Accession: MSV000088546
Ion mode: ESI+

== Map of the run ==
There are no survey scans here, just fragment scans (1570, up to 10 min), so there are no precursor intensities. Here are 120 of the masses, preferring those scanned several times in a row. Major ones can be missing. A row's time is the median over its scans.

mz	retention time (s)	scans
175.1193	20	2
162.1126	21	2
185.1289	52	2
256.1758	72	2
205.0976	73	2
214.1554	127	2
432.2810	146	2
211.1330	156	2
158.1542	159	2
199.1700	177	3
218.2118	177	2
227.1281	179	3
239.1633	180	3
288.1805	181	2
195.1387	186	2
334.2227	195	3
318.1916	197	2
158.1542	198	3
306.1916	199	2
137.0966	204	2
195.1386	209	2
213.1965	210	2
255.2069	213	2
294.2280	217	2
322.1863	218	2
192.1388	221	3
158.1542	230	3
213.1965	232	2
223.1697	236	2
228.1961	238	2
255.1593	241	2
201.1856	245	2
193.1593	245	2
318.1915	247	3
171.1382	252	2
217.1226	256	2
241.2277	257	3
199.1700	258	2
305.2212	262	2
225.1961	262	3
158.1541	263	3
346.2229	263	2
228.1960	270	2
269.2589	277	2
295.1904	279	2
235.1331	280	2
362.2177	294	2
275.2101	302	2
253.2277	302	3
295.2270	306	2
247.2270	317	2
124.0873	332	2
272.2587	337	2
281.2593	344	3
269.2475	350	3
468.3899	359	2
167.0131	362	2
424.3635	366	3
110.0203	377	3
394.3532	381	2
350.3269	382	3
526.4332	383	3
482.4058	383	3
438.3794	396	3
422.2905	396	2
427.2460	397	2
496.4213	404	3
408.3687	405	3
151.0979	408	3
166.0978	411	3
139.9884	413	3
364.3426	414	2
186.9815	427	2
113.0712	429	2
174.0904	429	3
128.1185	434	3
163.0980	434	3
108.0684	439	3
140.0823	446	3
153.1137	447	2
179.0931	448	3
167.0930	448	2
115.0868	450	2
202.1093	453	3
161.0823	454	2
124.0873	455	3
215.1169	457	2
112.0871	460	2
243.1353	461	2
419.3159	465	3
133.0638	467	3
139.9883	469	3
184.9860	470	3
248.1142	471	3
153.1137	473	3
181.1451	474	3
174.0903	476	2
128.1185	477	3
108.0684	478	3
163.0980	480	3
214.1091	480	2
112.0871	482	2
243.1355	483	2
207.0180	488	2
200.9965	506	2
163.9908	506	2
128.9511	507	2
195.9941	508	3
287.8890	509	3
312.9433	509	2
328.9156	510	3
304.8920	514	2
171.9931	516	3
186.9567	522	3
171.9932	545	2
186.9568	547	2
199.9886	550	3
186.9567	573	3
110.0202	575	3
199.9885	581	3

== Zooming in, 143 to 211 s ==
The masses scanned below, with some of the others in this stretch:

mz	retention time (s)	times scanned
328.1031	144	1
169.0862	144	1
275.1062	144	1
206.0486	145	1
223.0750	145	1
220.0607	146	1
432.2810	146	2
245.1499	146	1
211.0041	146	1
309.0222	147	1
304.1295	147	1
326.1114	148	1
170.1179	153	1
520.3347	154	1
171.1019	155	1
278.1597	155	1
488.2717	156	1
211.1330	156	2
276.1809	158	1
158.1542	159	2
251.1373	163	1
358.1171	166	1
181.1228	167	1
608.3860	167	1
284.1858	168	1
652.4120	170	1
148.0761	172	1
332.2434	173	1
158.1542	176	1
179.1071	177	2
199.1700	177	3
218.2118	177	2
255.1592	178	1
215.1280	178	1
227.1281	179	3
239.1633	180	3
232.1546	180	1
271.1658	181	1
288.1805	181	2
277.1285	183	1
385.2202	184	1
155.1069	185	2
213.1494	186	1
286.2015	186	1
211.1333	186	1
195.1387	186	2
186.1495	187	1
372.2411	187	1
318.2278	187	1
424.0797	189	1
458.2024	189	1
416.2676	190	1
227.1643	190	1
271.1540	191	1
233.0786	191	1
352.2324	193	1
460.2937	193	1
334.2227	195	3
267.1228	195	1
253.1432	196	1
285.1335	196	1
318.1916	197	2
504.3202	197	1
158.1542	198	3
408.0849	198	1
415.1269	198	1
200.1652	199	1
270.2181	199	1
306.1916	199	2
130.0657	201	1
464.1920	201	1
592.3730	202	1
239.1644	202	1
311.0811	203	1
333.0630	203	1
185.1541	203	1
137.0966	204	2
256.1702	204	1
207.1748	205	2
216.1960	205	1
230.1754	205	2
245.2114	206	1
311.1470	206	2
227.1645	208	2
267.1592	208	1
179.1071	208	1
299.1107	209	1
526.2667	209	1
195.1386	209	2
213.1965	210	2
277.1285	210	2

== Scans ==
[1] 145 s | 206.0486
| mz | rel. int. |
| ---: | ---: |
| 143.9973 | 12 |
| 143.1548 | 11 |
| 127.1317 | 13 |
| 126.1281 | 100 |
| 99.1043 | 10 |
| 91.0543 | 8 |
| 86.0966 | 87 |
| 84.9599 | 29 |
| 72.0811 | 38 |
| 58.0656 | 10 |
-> Small ions: 91.0543 C7H7+, 86.0966 C5H12N+, 72.0811 C4H10N+, 58.0656 C3H8N+. Possible markers: 86.0966 (leucine or isoleucine immonium). No confident formula. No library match.

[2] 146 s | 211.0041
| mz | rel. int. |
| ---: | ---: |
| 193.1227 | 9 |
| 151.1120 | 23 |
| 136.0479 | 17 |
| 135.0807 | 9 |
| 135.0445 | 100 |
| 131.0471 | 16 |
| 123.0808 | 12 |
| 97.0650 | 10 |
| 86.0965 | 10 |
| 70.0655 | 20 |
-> Precursor loses SO3 to 131.0471. No confident formula. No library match.

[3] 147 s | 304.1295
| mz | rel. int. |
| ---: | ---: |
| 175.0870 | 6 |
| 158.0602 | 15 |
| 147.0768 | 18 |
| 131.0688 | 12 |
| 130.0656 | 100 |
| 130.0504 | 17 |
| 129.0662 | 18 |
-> Likely indol-3-ylacetylglutamine, NC(=O)CCC(NC(=O)Cc1c[nH]c2ccccc12)C(=O)O (C15H17N3O4, [M+H]+). (p = 0.72). Class: Carboxylic acids and derivatives.
Chance of each structure for C15H17N3O4 [M+H]+: 0.72 indol-3-ylacetylglutamine, NC(=O)CCC(NC(=O)Cc1c[nH]c2ccccc12)C(=O)O; 0.28 other
Assigned peaks: 129.0662 C5H9N2O2+ loss of C10H9NO2; 130.0504 C5H8NO3+ (piece *C(CCC(N)=O)C(=O)O); 130.0656 C9H8N+ indolylmethyl (quinolinium); 147.0768 C5H11N2O3+ (piece *NC(CCC(N)=O)C(=O)O); 158.0602 C10H8NO+ (piece *C(=O)Cc1c[nH]c2ccccc12); 175.0870 C10H11N2O+ (piece *NC(=O)Cc1c[nH]c2ccccc12)

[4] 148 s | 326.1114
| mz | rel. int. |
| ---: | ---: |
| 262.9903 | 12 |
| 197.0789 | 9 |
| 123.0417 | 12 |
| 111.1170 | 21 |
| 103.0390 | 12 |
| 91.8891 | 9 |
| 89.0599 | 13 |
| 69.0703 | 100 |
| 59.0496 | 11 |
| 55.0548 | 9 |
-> Appears at about the same time as scan 3, and together they fit one molecule, C15H17N3O4, as [M+H]+ there and [M+Na]+ here. Tentatively indol-3-ylacetylglutamine, NC(=O)CCC(NC(=O)Cc1c[nH]c2ccccc12)C(=O)O (C15H17N3O4, [M+Na]+). (p = 0.67). Class: Carboxylic acids and derivatives. This ion alone may not settle the call.
Assigned peaks: 55.0548 C4H7+; 59.0496 C3H7O+; 69.0703 C5H9+; 103.0390 C4H7O3+; 123.0417 C5H8NaO2+

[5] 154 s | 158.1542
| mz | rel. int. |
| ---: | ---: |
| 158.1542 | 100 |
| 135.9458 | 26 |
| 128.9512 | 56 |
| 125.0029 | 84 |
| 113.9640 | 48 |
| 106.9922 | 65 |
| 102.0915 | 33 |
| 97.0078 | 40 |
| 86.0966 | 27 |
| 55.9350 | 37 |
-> Best ion formula, uncertain: C9H20NO+. Some main peaks are unassigned, so the spectrum may be mixed.

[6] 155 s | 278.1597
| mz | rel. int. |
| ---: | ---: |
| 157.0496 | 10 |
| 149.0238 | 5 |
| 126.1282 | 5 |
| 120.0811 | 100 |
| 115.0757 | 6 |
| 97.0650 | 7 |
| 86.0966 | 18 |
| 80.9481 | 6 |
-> Best ion formula, uncertain: C12H24NO6+. This scan alone may not settle the call. (p = 0.77).
Assigned peaks: 97.0650 C6H9O+ loss of C6H15NO5; 115.0757 C6H11O2+ loss of C6H13NO4; 149.0238 C8H5O3+

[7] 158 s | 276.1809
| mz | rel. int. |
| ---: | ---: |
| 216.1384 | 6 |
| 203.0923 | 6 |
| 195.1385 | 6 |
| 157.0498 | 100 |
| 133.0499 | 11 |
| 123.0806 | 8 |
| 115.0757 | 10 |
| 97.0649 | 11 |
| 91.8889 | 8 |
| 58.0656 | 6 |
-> Best ion formula, uncertain: C13H26NO5+. Some main peaks are unassigned, so the spectrum may be mixed.

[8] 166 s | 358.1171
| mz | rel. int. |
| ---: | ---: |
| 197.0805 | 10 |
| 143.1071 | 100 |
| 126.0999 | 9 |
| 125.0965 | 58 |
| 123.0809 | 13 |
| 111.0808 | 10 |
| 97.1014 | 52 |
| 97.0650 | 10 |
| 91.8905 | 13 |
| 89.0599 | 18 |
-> Tentative formulas, best first: C12H24NO9S+, score 0.58. Under C12H24NO9S+: assigned ions: 197.0805 C10H13O4+, 143.1071 C8H15O2+, 125.0965 C8H13O+, 123.0809 C8H11O+, 111.0808 C7H11O+, 97.1014 C7H13+, 97.0650 C6H9O+, 89.0599 C4H9O2+. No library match.

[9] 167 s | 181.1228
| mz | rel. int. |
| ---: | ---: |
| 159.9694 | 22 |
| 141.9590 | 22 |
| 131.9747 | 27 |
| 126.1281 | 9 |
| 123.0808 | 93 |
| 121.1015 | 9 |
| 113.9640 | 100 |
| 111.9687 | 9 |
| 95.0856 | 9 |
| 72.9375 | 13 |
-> Best ion formula, uncertain: C11H17O2+. This spectrum alone may not be enough to confirm it. Some main peaks are unassigned, so the spectrum may be mixed.

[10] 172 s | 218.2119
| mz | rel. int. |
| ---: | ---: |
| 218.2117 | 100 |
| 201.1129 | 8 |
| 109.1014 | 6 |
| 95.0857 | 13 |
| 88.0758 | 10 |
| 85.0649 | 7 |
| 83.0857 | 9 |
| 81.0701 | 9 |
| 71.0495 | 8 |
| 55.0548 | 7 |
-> Ion formula C12H28NO2+; adduct and structure open. (p = 0.99).
Assigned peaks: 55.0548 C4H7+; 71.0495 C4H7O+; 81.0701 C6H9+; 83.0857 C6H11+; 85.0649 C5H9O+; 95.0857 C7H11+; 109.1014 C8H13+; 218.2117 precursor

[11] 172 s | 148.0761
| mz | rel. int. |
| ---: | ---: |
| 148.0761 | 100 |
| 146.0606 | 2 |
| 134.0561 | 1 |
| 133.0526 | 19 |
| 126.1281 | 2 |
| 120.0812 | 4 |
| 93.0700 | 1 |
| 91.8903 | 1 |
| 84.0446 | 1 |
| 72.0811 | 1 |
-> Ion C9H10NO+, likely [M+H]+ of C9H9NO; structure open. (p = 0.92). Class: Indoles and derivatives.
Assigned peaks: 84.0446 C4H6NO+ loss of C5H4; 93.0700 C7H9+ loss of C2HNO; 120.0812 C8H10N+ loss of CO; 133.0526 C8H7NO+•; 148.0761 precursor

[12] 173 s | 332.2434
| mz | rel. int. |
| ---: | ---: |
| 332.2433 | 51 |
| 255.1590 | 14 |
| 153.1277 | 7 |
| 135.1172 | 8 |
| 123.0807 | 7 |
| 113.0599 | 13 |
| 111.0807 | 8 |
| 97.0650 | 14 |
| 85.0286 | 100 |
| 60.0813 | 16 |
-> Level 3: CAR 10:0;O | C17H33NO5 | [M+H]+.
Assigned peaks: 60.0813 C3H10N+; 85.0286 C4H5O2+; 97.0650 C6H9O+; 111.0807 C7H11O+; 113.0599 C6H9O2+; 123.0807 C8H11O+; 135.1172 C10H15+; 153.1277 C10H17O+ loss of C7H17NO4; 255.1590 C14H23O4+; 332.2433 precursor

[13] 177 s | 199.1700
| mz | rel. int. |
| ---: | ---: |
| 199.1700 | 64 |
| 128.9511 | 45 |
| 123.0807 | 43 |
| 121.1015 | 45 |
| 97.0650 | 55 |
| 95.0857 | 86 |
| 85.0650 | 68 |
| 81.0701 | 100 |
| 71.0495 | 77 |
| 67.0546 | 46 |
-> Ion C12H23O2+, likely [M+H]+ of C12H22O2; structure open. (p = 0.74).
Assigned peaks: 67.0546 C5H7+ loss of C7H16O2; 71.0495 C4H7O+ loss of C8H16O; 81.0701 C6H9+ loss of C6H14O2; 85.0650 C5H9O+ loss of C7H14O; 95.0857 C7H11+ loss of C5H12O2; 97.0650 C6H9O+ loss of C6H14O; 121.1015 C9H13+; 199.1700 precursor

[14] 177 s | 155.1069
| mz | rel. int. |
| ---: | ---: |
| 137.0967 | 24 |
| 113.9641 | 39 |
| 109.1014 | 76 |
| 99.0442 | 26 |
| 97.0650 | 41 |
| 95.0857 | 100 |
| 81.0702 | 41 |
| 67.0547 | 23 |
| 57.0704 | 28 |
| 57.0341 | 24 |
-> Ion C9H15O2+, likely [M+H]+ of C9H14O2; structure open. (p = 0.79).
Chance of each structure for C9H14O2 [M+H]+: 0.20 5-pent-1-enyloxolan-2-one, CCCC=CC1CCC(=O)O1; 0.80 other
Assigned peaks: 57.0341 C3H5O+ loss of C6H10O; 57.0704 C4H9+ loss of C5H6O2; 67.0547 C5H7+ loss of C4H8O2; 81.0702 C6H9+ loss of C3H6O2; 95.0857 C7H11+ loss of C2H4O2; 97.0650 C6H9O+ loss of C3H6O; 99.0442 C5H7O2+ loss of C4H8; 109.1014 C8H13+ loss of CH2O2; 137.0967 C9H13O+ loss of H2O

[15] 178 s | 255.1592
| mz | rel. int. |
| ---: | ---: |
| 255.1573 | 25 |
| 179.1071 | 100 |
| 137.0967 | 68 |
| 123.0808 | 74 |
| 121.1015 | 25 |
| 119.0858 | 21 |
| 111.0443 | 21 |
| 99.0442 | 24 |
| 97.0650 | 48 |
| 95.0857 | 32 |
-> Ion formula C14H23O4+; adduct and structure open. (p = 1.00).
Assigned peaks: 95.0857 C7H11+ loss of C7H12O4; 97.0650 C6H9O+ loss of C8H14O3; 99.0442 C5H7O2+ loss of C9H16O2; 111.0443 C6H7O2+ loss of C8H16O2; 119.0858 C9H11+ loss of C5H12O4; 121.1015 C9H13+ loss of C5H10O4; 123.0808 C8H11O+ loss of C6H12O3; 137.0967 C9H13O+ loss of C5H10O3; 179.1071 C11H15O2+ loss of C3H8O2; 255.1573 precursor

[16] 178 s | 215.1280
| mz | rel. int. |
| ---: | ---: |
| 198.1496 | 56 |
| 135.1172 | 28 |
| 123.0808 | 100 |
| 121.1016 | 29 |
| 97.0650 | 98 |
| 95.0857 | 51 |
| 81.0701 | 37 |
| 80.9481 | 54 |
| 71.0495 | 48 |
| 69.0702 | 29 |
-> Best ion formula, uncertain: C11H19O4+. (p = 0.89).
Assigned peaks: 69.0702 C5H9+ loss of C6H10O4; 71.0495 C4H7O+ loss of C7H12O3; 81.0701 C6H9+ loss of C5H10O4; 95.0857 C7H11+ loss of C4H8O4; 97.0650 C6H9O+ loss of C5H10O3; 121.1016 C9H13+ loss of C2H6O4; 123.0808 C8H11O+ loss of C3H8O3; 135.1172 C10H15+ loss of CH4O4

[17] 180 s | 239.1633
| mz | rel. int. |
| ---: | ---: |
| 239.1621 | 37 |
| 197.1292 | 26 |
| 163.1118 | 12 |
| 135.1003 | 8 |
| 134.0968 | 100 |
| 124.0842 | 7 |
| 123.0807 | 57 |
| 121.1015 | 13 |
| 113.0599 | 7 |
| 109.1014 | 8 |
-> Small ions: 163.1118 C11H15O+, 123.0807 C8H11O+, 121.1015 C9H13+, 113.0599 C6H9O2+, 109.1014 C8H13+. No confident formula. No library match.

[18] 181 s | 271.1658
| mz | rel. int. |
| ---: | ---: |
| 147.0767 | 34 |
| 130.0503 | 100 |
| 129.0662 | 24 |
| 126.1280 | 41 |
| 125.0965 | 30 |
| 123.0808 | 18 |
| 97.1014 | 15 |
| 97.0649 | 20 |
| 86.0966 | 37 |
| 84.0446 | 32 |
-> Probably FA 8:1 amide of glutamine, C13H22N2O4, as [M+H]+. (p = 0.75).
Assigned peaks: 84.0446 C4H6NO+ loss of C9H17NO3; 86.0966 C5H12N+ loss of C8H11NO4; 97.0649 C6H9O+ loss of C7H14N2O3; 97.1014 C7H13+ loss of C6H10N2O4; 123.0808 C8H11O+ loss of C5H12N2O3; 125.0965 C8H13O+ loss of C5H10N2O3; 126.1280 C8H16N+ loss of C5H7NO4; 129.0662 C5H9N2O2+ loss of C8H14O2; 130.0503 C5H8NO3+ loss of C8H15NO; 147.0767 C5H11N2O3+ loss of C8H12O

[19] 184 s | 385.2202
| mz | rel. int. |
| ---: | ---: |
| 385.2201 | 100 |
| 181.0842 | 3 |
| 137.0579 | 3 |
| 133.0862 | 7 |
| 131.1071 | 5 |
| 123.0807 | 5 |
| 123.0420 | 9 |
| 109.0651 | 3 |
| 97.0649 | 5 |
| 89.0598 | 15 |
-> Small ions: 133.0862 C6H13O3+, 131.1071 C7H15O2+, 123.0807 C8H11O+, 109.0651 C7H9O+, 97.0649 C6H9O+, 89.0598 C4H9O2+. Possible markers: 133.0862 (polyethylene glycol unit), 89.0598 (polyethylene glycol unit). No confident formula. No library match.

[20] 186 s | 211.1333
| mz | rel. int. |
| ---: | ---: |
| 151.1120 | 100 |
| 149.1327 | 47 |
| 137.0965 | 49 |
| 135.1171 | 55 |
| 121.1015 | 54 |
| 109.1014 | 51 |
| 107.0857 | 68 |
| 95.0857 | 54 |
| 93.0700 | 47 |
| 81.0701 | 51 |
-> Ion formula C12H19O3+; adduct and structure open. (p = 1.00).
Assigned peaks: 81.0701 C6H9+ loss of C6H10O3; 93.0700 C7H9+ loss of C5H10O3; 95.0857 C7H11+ loss of C5H8O3; 107.0857 C8H11+ loss of C4H8O3; 109.1014 C8H13+ loss of C4H6O3; 121.1015 C9H13+ loss of C3H6O3; 135.1171 C10H15+ loss of C2H4O3; 137.0965 C9H13O+ loss of C3H6O2; 149.1327 C11H17+ loss of CH2O3; 151.1120 C10H15O+ loss of C2H4O2

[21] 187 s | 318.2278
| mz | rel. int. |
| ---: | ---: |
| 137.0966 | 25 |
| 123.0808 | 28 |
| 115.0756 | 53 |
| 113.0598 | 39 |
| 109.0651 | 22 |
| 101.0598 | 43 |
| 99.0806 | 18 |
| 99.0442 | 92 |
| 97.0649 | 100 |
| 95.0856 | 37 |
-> Best ion formula, uncertain: C16H32NO5+. (p = 0.63).
Assigned peaks: 95.0856 C7H11+; 97.0649 C6H9O+; 99.0442 C5H7O2+; 99.0806 C6H11O+; 101.0598 C5H9O2+; 109.0651 C7H9O+; 113.0598 C6H9O2+; 115.0756 C6H11O2+; 123.0808 C8H11O+; 137.0966 C9H13O+

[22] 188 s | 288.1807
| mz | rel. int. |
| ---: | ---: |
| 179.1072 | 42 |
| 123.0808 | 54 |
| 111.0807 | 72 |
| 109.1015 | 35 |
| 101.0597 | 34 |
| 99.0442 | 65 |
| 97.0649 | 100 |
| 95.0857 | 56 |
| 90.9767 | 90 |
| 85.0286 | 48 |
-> Best ion formula, uncertain: C14H26NO5+. (p = 0.61).
Assigned peaks: 85.0286 C4H5O2+; 95.0857 C7H11+ loss of C7H15NO5; 97.0649 C6H9O+ loss of C8H17NO4; 99.0442 C5H7O2+ loss of C9H19NO3; 101.0597 C5H9O2+ loss of C9H17NO3; 109.1015 C8H13+ loss of C6H13NO5; 111.0807 C7H11O+ loss of C7H15NO4; 123.0808 C8H11O+ loss of C6H15NO4; 179.1072 C11H15O2+

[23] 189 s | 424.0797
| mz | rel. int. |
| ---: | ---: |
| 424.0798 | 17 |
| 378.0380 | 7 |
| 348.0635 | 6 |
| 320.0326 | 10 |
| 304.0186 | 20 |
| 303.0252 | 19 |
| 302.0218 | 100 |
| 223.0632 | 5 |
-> Tentatively CCOC(=O)c1c(COCC(=O)O)nc(CO)c(C(=O)O)c1-c1ccccc1Cl or a related isomer (C19H18ClNO8, [M+H]+). (p = 0.52). Class: Benzene and substituted derivatives.
Chance of each structure for C19H18ClNO8 [M+H]+: 0.27 CCOC(=O)c1c(COCC(=O)O)nc(CO)c(C(=O)O)c1-c1ccccc1Cl; 0.04 CCOC(=O)c1c(COCC(=O)O)nc(C)c(C(=O)O)c1-c1c(O)cccc1Cl (in silico); 0.69 other
Assigned peaks: 302.0218 C15H9ClNO4+ loss of C4H10O4; 320.0326 C15H11ClNO5+ loss of C4H8O3; 348.0635 C17H15ClNO5+ loss of C2H4O3; 378.0380 C17H13ClNO7+ loss of C2H6O; 424.0798 precursor

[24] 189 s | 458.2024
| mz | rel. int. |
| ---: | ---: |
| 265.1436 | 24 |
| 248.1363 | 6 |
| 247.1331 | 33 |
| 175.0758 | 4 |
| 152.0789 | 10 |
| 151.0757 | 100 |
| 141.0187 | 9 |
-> Ion C21H32NO10+, likely [M+NH4]+ of C21H28O10; structure open. (p = 1.00). Class: Organooxygen compounds.
Chance of each structure for C21H28O10 [M+NH4]+: 0.45 gamma-CEHC glucuronide, Cc1c(OC2OC(C(=O)O)C(O)C(O)C2O)cc2c(c1C)OC(C)(CCC(=O)O)CC2; 0.55 other
Assigned peaks: 141.0187 C6H5O4+; 151.0757 C9H11O2+; 175.0758 C11H11O2+; 247.1331 C15H19O3+; 265.1436 C15H21O4+ loss of C6H11NO6

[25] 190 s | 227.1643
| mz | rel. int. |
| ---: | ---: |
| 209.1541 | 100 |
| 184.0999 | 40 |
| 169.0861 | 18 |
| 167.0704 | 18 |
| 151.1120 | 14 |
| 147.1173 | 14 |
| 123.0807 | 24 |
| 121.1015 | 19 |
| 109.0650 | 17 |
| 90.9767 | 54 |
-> Ion C13H23O3+, likely [M+H]+ of C13H22O3; structure open. (p = 0.95).
Assigned peaks: 109.0650 C7H9O+ loss of C6H14O2; 121.1015 C9H13+ loss of C4H10O3; 123.0807 C8H11O+ loss of C5H12O2; 147.1173 C11H15+; 151.1120 C10H15O+ loss of C3H8O2; 169.0861 C9H13O3+ loss of C4H10; 209.1541 C13H21O2+ loss of H2O

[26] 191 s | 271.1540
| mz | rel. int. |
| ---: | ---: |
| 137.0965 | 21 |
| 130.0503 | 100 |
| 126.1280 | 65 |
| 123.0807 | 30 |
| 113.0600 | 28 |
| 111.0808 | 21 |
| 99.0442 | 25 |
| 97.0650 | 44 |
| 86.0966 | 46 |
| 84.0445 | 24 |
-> Small ions: 137.0965 C9H13O+, 126.1280 C8H16N+, 123.0807 C8H11O+, 113.0600 C6H9O2+, 111.0808 C7H11O+, 99.0442 C5H7O2+, 97.0650 C6H9O+, 86.0966 C5H12N+, 84.0445 C4H6NO+. Possible markers: 86.0966 (leucine or isoleucine immonium), 84.0445 (glutamate or glutamine fragment). No confident formula. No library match.

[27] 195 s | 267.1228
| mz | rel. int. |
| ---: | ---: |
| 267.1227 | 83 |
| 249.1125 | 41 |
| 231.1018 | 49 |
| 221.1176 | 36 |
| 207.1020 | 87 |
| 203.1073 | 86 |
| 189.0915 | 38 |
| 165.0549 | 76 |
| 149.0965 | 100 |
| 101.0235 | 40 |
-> Best ion formula, uncertain: C14H19O5+. (p = 0.79).
Assigned peaks: 101.0235 C4H5O3+ loss of C10H14O2; 149.0965 C10H13O+ loss of C4H6O4; 165.0549 C9H9O3+ loss of C5H10O2; 189.0915 C12H13O2+ loss of C2H6O3; 203.1073 C13H15O2+ loss of CH2O2 + H2O; 207.1020 C12H15O3+ loss of C2H4O2; 221.1176 C13H17O3+ loss of CH2O2; 231.1018 C14H15O3+ loss of 2 H2O; 249.1125 C14H17O4+ loss of H2O; 267.1227 precursor

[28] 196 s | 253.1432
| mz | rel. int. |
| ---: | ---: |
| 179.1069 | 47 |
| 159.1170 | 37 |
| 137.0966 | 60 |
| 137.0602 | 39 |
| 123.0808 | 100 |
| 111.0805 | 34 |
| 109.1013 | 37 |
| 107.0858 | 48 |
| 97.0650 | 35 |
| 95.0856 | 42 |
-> Ion formula C14H21O4+; adduct and structure open. (p = 0.99).
Assigned peaks: 95.0856 C7H11+ loss of C7H10O4; 97.0650 C6H9O+ loss of C8H12O3; 107.0858 C8H11+ loss of C6H10O4; 109.1013 C8H13+ loss of C6H8O4; 111.0805 C7H11O+ loss of C7H10O3; 123.0808 C8H11O+ loss of C6H10O3; 137.0602 C8H9O2+ loss of C6H12O2; 137.0966 C9H13O+ loss of C5H8O3; 159.1170 C12H15+ loss of C2H6O4; 179.1069 C11H15O2+ loss of C3H6O2

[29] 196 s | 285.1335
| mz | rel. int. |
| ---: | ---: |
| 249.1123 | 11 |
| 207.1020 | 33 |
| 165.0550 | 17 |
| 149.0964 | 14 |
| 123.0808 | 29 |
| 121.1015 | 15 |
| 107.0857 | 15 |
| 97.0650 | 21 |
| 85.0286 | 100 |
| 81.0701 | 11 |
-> Ion C14H21O6+, likely [M+H]+ of C14H20O6; structure open. (p = 0.84).
Assigned peaks: 81.0701 C6H9+; 85.0286 C4H5O2+; 97.0650 C6H9O+ loss of C8H12O5; 107.0857 C8H11+ loss of C6H10O6; 121.1015 C9H13+ loss of C5H8O6; 123.0808 C8H11O+ loss of C6H10O5; 149.0964 C10H13O+ loss of C4H8O5; 165.0550 C9H9O3+ loss of C5H12O3; 207.1020 C12H15O3+ loss of C2H6O3; 249.1123 C14H17O4+ loss of 2 H2O

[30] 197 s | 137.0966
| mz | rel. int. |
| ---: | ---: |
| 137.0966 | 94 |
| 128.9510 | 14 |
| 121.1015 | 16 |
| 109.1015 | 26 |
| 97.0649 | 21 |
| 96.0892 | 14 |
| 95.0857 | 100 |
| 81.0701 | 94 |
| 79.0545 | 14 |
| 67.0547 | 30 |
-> Ion C9H13O+, likely [M+H]+ of C9H12O; structure open. (p = 0.72).
Assigned peaks: 67.0547 C5H7+ loss of C4H6O; 79.0545 C6H7+ loss of C3H6O; 81.0701 C6H9+ loss of C3H4O; 95.0857 C7H11+ loss of C2H2O; 97.0649 C6H9O+ loss of C3H4; 109.1015 C8H13+ loss of CO; 137.0966 precursor

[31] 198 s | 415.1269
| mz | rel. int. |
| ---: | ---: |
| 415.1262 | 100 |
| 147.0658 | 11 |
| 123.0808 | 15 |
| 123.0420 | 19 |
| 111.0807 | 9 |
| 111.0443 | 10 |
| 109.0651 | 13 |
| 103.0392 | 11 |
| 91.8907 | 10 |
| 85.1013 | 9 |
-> Small ions: 147.0658 C6H11O4+, 123.0808 C8H11O+, 111.0807 C7H11O+, 111.0443 C6H7O2+, 109.0651 C7H9O+, 103.0392 C4H7O3+, 85.1013 C6H13+. Tentative formulas, best first: C22H20N2NaO5+, score 0.09. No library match.

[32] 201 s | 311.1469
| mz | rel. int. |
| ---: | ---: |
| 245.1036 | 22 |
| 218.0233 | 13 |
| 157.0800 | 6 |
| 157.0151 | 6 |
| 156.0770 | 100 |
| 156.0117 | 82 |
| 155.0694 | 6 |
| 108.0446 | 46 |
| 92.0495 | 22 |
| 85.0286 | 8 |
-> Best ion formula, uncertain: C14H24NaO6+. This ion alone may not settle the call.

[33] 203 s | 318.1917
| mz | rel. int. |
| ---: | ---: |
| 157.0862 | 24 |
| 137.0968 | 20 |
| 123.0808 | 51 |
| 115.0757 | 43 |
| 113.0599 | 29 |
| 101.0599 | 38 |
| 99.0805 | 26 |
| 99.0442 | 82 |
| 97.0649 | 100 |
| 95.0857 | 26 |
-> Ion formula C15H28NO6+; adduct and structure open. (p = 0.98).
Assigned peaks: 95.0857 C7H11+; 97.0649 C6H9O+; 99.0442 C5H7O2+; 99.0805 C6H11O+; 101.0599 C5H9O2+; 113.0599 C6H9O2+; 115.0757 C6H11O2+; 123.0808 C8H11O+ loss of C7H17NO5; 137.0968 C9H13O+ loss of C6H15NO5; 157.0862 C8H13O3+ loss of C7H15NO3

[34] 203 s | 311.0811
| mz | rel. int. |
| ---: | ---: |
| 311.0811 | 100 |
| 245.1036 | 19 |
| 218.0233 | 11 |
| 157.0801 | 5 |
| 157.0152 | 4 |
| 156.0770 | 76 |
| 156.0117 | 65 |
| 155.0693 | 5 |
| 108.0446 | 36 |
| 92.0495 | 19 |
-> C12H14N4O4S, seen as [M+H]+. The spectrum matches Sulfadimethoxine, COc1cc(NS(=O)(=O)c2ccc(N)cc2)nc(OC)n1 (MSI level 2). The isomer Sulfadoxine (COc1ncnc(NS(=O)(=O)c2ccc(N)cc2)c1OC) fits about as well. Belongs to Benzenoids / Benzene and substituted derivatives.
Assigned peaks: 92.0495 C6H6N+; 108.0446 C6H6NO+; 156.0117 C6H6NO2S+ loss of C6H9N3O2; 156.0770 C6H10N3O2+ loss of C6H5NO2S; 218.0233 C6H8N3O4S+ loss of C6H7N; 245.1036 C12H13N4O2+ loss of H2O2S; 311.0811 precursor

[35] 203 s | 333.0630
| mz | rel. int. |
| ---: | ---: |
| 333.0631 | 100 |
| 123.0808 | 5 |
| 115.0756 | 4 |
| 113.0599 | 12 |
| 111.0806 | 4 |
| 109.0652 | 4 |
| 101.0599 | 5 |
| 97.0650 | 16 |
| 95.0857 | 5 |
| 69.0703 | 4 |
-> Appears at about the same time as scan 34, and the two masses fit one molecule, C12H14N4O4S, as [M+H]+ there and [M+Na]+ here. Likely Sulfadimethoxine, COc1cc(NS(=O)(=O)c2ccc(N)cc2)nc(OC)n1 (C12H14N4O4S, [M+Na]+). (p = 0.74). Class: Benzene and substituted derivatives. This ion alone may not settle the call.
Assigned peaks: 69.0703 C5H9+; 95.0857 C7H11+; 97.0650 C6H9O+; 101.0599 C5H9O2+; 109.0652 C7H9O+; 111.0806 C7H11O+; 113.0599 C6H9O2+; 115.0756 C6H11O2+; 123.0808 C8H11O+; 333.0631 precursor

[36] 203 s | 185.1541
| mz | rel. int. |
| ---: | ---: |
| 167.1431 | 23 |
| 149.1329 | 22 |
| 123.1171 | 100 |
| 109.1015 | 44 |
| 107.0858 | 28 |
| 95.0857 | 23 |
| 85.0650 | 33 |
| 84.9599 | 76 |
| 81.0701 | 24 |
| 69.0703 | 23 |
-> Ion C11H21O2+, likely [M+H]+ of C11H20O2; structure open. (p = 0.93).
Chance of each structure for C11H20O2 [M+H]+: 0.10 undecane-2,9-dione, CCC(=O)CCCCCCC(C)=O; 0.04 CCC(=O)C1(C)CC(O)CC1(C)C; 0.86 other
Assigned peaks: 69.0703 C5H9+ loss of C6H12O2; 81.0701 C6H9+ loss of C5H12O2; 85.0650 C5H9O+ loss of C6H12O; 95.0857 C7H11+ loss of C4H10O2; 107.0858 C8H11+; 109.1015 C8H13+ loss of C3H8O2; 123.1171 C9H15+ loss of C2H6O2; 149.1329 C11H17+ loss of 2 H2O; 167.1431 C11H19O+ loss of H2O

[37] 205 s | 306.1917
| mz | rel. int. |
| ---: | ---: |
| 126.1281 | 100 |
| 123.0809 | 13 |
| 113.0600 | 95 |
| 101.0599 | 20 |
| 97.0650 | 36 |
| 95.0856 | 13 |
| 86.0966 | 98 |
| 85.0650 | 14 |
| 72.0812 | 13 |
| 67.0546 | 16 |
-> Best ion formula, uncertain: C14H28NO6+. (p = 0.78).
Assigned peaks: 67.0546 C5H7+; 85.0650 C5H9O+; 95.0856 C7H11+; 97.0650 C6H9O+; 101.0599 C5H9O2+; 113.0600 C6H9O2+ loss of C8H19NO4; 123.0809 C8H11O+

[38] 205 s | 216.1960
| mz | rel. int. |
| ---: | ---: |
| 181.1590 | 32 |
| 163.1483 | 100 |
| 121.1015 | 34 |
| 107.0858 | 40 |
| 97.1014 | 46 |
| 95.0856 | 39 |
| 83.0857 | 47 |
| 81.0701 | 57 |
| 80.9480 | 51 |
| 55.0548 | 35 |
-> Ion C12H26NO2+, likely [M+NH4]+ of C12H22O2; structure open. (p = 0.95).
Assigned peaks: 55.0548 C4H7+ loss of C8H19NO2; 81.0701 C6H9+; 83.0857 C6H11+ loss of C6H15NO2; 95.0856 C7H11+; 97.1014 C7H13+ loss of C5H13NO2; 107.0858 C8H11+; 121.1015 C9H13+; 163.1483 C12H19+ loss of 2 H2O + NH3; 181.1590 C12H21O+ loss of H2O + NH3

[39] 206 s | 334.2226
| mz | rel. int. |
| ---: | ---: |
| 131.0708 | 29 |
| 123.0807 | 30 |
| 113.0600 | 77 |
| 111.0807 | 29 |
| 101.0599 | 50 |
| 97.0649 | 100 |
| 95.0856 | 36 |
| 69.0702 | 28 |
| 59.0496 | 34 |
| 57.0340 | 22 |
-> Ion C16H32NO6+, likely [M+NH4]+ of C16H28O6; structure open. (p = 0.94).
Assigned peaks: 57.0340 C3H5O+; 59.0496 C3H7O+; 69.0702 C5H9+; 95.0856 C7H11+; 97.0649 C6H9O+; 101.0599 C5H9O2+; 111.0807 C7H11O+; 113.0600 C6H9O2+; 123.0807 C8H11O+; 131.0708 C6H11O3+

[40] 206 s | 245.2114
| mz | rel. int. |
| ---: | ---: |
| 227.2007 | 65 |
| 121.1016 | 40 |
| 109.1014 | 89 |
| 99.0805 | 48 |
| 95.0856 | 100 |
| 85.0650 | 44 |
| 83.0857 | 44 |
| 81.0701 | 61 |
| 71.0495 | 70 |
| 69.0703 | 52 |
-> Precursor loses H2O to 227.2007. Small ions: 99.0805 C6H11O+, 85.0650 C5H9O+, 83.0857 C6H11+, 71.0495 C4H7O+, 69.0703 C5H9+. No confident formula. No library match.

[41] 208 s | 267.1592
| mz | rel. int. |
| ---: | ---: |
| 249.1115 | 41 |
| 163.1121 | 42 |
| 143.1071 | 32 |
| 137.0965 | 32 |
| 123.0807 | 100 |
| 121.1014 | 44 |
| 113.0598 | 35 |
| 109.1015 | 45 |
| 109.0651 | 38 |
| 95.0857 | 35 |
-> Ion C15H23O4+, likely [M+H]+ of C15H22O4; structure open. (p = 0.77).
Chance of each structure for C15H22O4 [M+H]+: 0.14 CC1=COC2OC3(C)CCC4C(C)CCC1C24OO3; 0.03 Deoxyartemisinin, CC1CCC2C(C)C(=O)OC3OC4(C)CCC1C32O4; 0.83 other
Assigned peaks: 95.0857 C7H11+ loss of C8H12O4; 109.0651 C7H9O+ loss of C8H14O3; 109.1015 C8H13+ loss of C7H10O4; 113.0598 C6H9O2+ loss of C9H14O2; 121.1014 C9H13+ loss of C6H10O4; 123.0807 C8H11O+ loss of C7H12O3; 137.0965 C9H13O+ loss of C6H10O3; 143.1071 C8H15O2+ loss of C7H8O2; 163.1121 C11H15O+ loss of C4H8O3

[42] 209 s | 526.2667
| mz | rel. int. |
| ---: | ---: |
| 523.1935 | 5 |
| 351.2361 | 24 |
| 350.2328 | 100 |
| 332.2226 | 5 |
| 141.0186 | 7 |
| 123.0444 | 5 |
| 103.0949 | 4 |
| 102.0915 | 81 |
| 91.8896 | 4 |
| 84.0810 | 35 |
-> Best ion formula, uncertain: C26H40NO10+. This spectrum alone may not be enough to confirm it. (p = 0.52).
Assigned peaks: 123.0444 C7H7O2+; 141.0186 C6H5O4+; 332.2226 C20H30NO3+ loss of C6H10O7; 350.2328 C20H32NO4+ loss of C6H8O6

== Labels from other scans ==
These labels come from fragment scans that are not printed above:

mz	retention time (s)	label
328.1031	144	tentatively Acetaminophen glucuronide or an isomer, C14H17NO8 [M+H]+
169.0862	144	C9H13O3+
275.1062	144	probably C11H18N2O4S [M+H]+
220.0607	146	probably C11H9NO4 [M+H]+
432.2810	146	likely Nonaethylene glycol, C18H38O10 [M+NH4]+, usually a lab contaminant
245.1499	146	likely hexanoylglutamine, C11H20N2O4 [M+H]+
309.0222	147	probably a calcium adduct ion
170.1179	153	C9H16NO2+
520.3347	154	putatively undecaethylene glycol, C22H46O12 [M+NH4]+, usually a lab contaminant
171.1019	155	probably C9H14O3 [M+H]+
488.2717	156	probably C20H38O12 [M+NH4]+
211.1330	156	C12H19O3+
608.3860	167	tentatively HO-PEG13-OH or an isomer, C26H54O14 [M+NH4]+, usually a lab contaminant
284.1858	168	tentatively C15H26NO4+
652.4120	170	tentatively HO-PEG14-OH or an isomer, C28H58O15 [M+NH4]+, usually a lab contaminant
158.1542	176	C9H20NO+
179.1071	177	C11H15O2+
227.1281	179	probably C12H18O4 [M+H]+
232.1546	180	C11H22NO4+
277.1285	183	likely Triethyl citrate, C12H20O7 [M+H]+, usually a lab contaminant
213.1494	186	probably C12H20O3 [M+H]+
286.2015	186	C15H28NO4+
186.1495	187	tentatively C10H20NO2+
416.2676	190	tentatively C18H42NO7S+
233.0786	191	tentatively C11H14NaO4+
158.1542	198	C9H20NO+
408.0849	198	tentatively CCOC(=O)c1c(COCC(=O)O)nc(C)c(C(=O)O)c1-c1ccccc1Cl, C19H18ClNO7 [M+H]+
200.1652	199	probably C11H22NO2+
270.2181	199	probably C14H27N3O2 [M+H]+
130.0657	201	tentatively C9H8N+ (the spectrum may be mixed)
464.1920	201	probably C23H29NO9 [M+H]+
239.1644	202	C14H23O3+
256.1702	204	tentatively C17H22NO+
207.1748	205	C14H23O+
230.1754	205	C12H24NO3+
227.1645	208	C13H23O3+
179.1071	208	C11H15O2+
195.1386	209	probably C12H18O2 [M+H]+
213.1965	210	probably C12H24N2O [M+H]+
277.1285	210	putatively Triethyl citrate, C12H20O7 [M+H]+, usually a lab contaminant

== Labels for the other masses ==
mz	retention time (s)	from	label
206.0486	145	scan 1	not assigned
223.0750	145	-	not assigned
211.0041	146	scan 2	not assigned
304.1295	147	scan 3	likely indol-3-ylacetylglutamine, C15H17N3O4 [M+H]+
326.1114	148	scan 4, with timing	probably [M+Na]+ of the molecule that gives 304.1295 (likely indol-3-ylacetylglutamine)
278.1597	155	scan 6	tentatively C12H24NO6+
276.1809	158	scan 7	tentatively C13H26NO5+ (the spectrum may be mixed)
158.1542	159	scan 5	tentatively C9H20NO+ (the spectrum may be mixed)
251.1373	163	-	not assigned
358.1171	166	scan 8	not assigned
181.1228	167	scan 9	tentatively C11H17O2+ (the spectrum may be mixed)
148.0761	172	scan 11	probably C9H9NO [M+H]+
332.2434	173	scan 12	CAR 10:0;O, C17H33NO5 [M+H]+
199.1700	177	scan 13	probably C12H22O2 [M+H]+
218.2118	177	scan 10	C12H28NO2+
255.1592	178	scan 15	C14H23O4+
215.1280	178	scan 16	tentatively C11H19O4+
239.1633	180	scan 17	not assigned
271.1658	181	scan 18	likely FA 8:1 amide of glutamine, C13H22N2O4 [M+H]+
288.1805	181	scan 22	tentatively C14H26NO5+
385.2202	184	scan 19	not assigned
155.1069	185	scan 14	probably C9H14O2 [M+H]+
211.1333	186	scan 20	C12H19O3+
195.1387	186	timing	probably [M+H-H2O]+ of the molecule that gives 213.1494 (C12H20O3)
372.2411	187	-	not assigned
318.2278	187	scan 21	tentatively C16H32NO5+
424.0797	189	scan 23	tentatively CCOC(=O)c1c(COCC(=O)O)nc(CO)c(C(=O)O)c1-c1ccccc1Cl or an isomer, C19H18ClNO8 [M+H]+
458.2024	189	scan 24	probably C21H28O10 [M+NH4]+
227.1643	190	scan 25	probably C13H22O3 [M+H]+
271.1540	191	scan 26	not assigned
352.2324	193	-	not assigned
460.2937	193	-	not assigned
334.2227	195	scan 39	probably C16H28O6 [M+NH4]+
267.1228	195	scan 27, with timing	probably [M+H-H2O]+ of the molecule that gives 285.1335 (C14H20O6)
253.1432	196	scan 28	C14H21O4+
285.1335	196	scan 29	probably C14H20O6 [M+H]+
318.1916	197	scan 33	C15H28NO6+
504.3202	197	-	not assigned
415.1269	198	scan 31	not assigned
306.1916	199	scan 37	tentatively C14H28NO6+
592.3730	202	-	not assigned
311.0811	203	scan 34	putatively Sulfadimethoxine or an isomer, C12H14N4O4S [M+H]+, often an added standard
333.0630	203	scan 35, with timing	probably [M+Na]+ of the molecule that gives 311.0811 (putatively Sulfadimethoxine or an isomer), often an added standard
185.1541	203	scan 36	probably C11H20O2 [M+H]+
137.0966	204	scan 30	probably C9H12O [M+H]+
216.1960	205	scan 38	probably C12H22O2 [M+NH4]+
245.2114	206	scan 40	not assigned
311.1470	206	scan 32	tentatively C14H24NaO6+
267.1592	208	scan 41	probably C15H22O4 [M+H]+
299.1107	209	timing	probably [M+Na]+ of the molecule that gives 277.1285 (putatively Triethyl citrate), usually a lab contaminant
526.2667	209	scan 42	tentatively C26H40NO10+

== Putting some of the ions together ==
- At 147 s, 2 masses probably come from one molecule, likely indol-3-ylacetylglutamine (C15H17N3O4): 304.1295 [M+H]+ and 326.1114 [M+Na]+.
- At 186 s, 2 masses probably come from one molecule, C12H20O3: 213.1494 [M+H]+ and 195.1387 [M+H-H2O]+.
- At 196 s, 2 masses probably come from one molecule, C14H20O6: 285.1335 [M+H]+ and 267.1228 [M+H-H2O]+.
- At 203 s, 2 masses probably come from one molecule, putatively Sulfadimethoxine or an isomer (C12H14N4O4S), often an added standard: 311.0811 [M+H]+ and 333.0630 [M+Na]+.
- At 210 s, 2 masses probably come from one molecule, putatively Triethyl citrate (C12H20O7), usually a lab contaminant: 277.1285 [M+H]+ and 299.1107 [M+Na]+.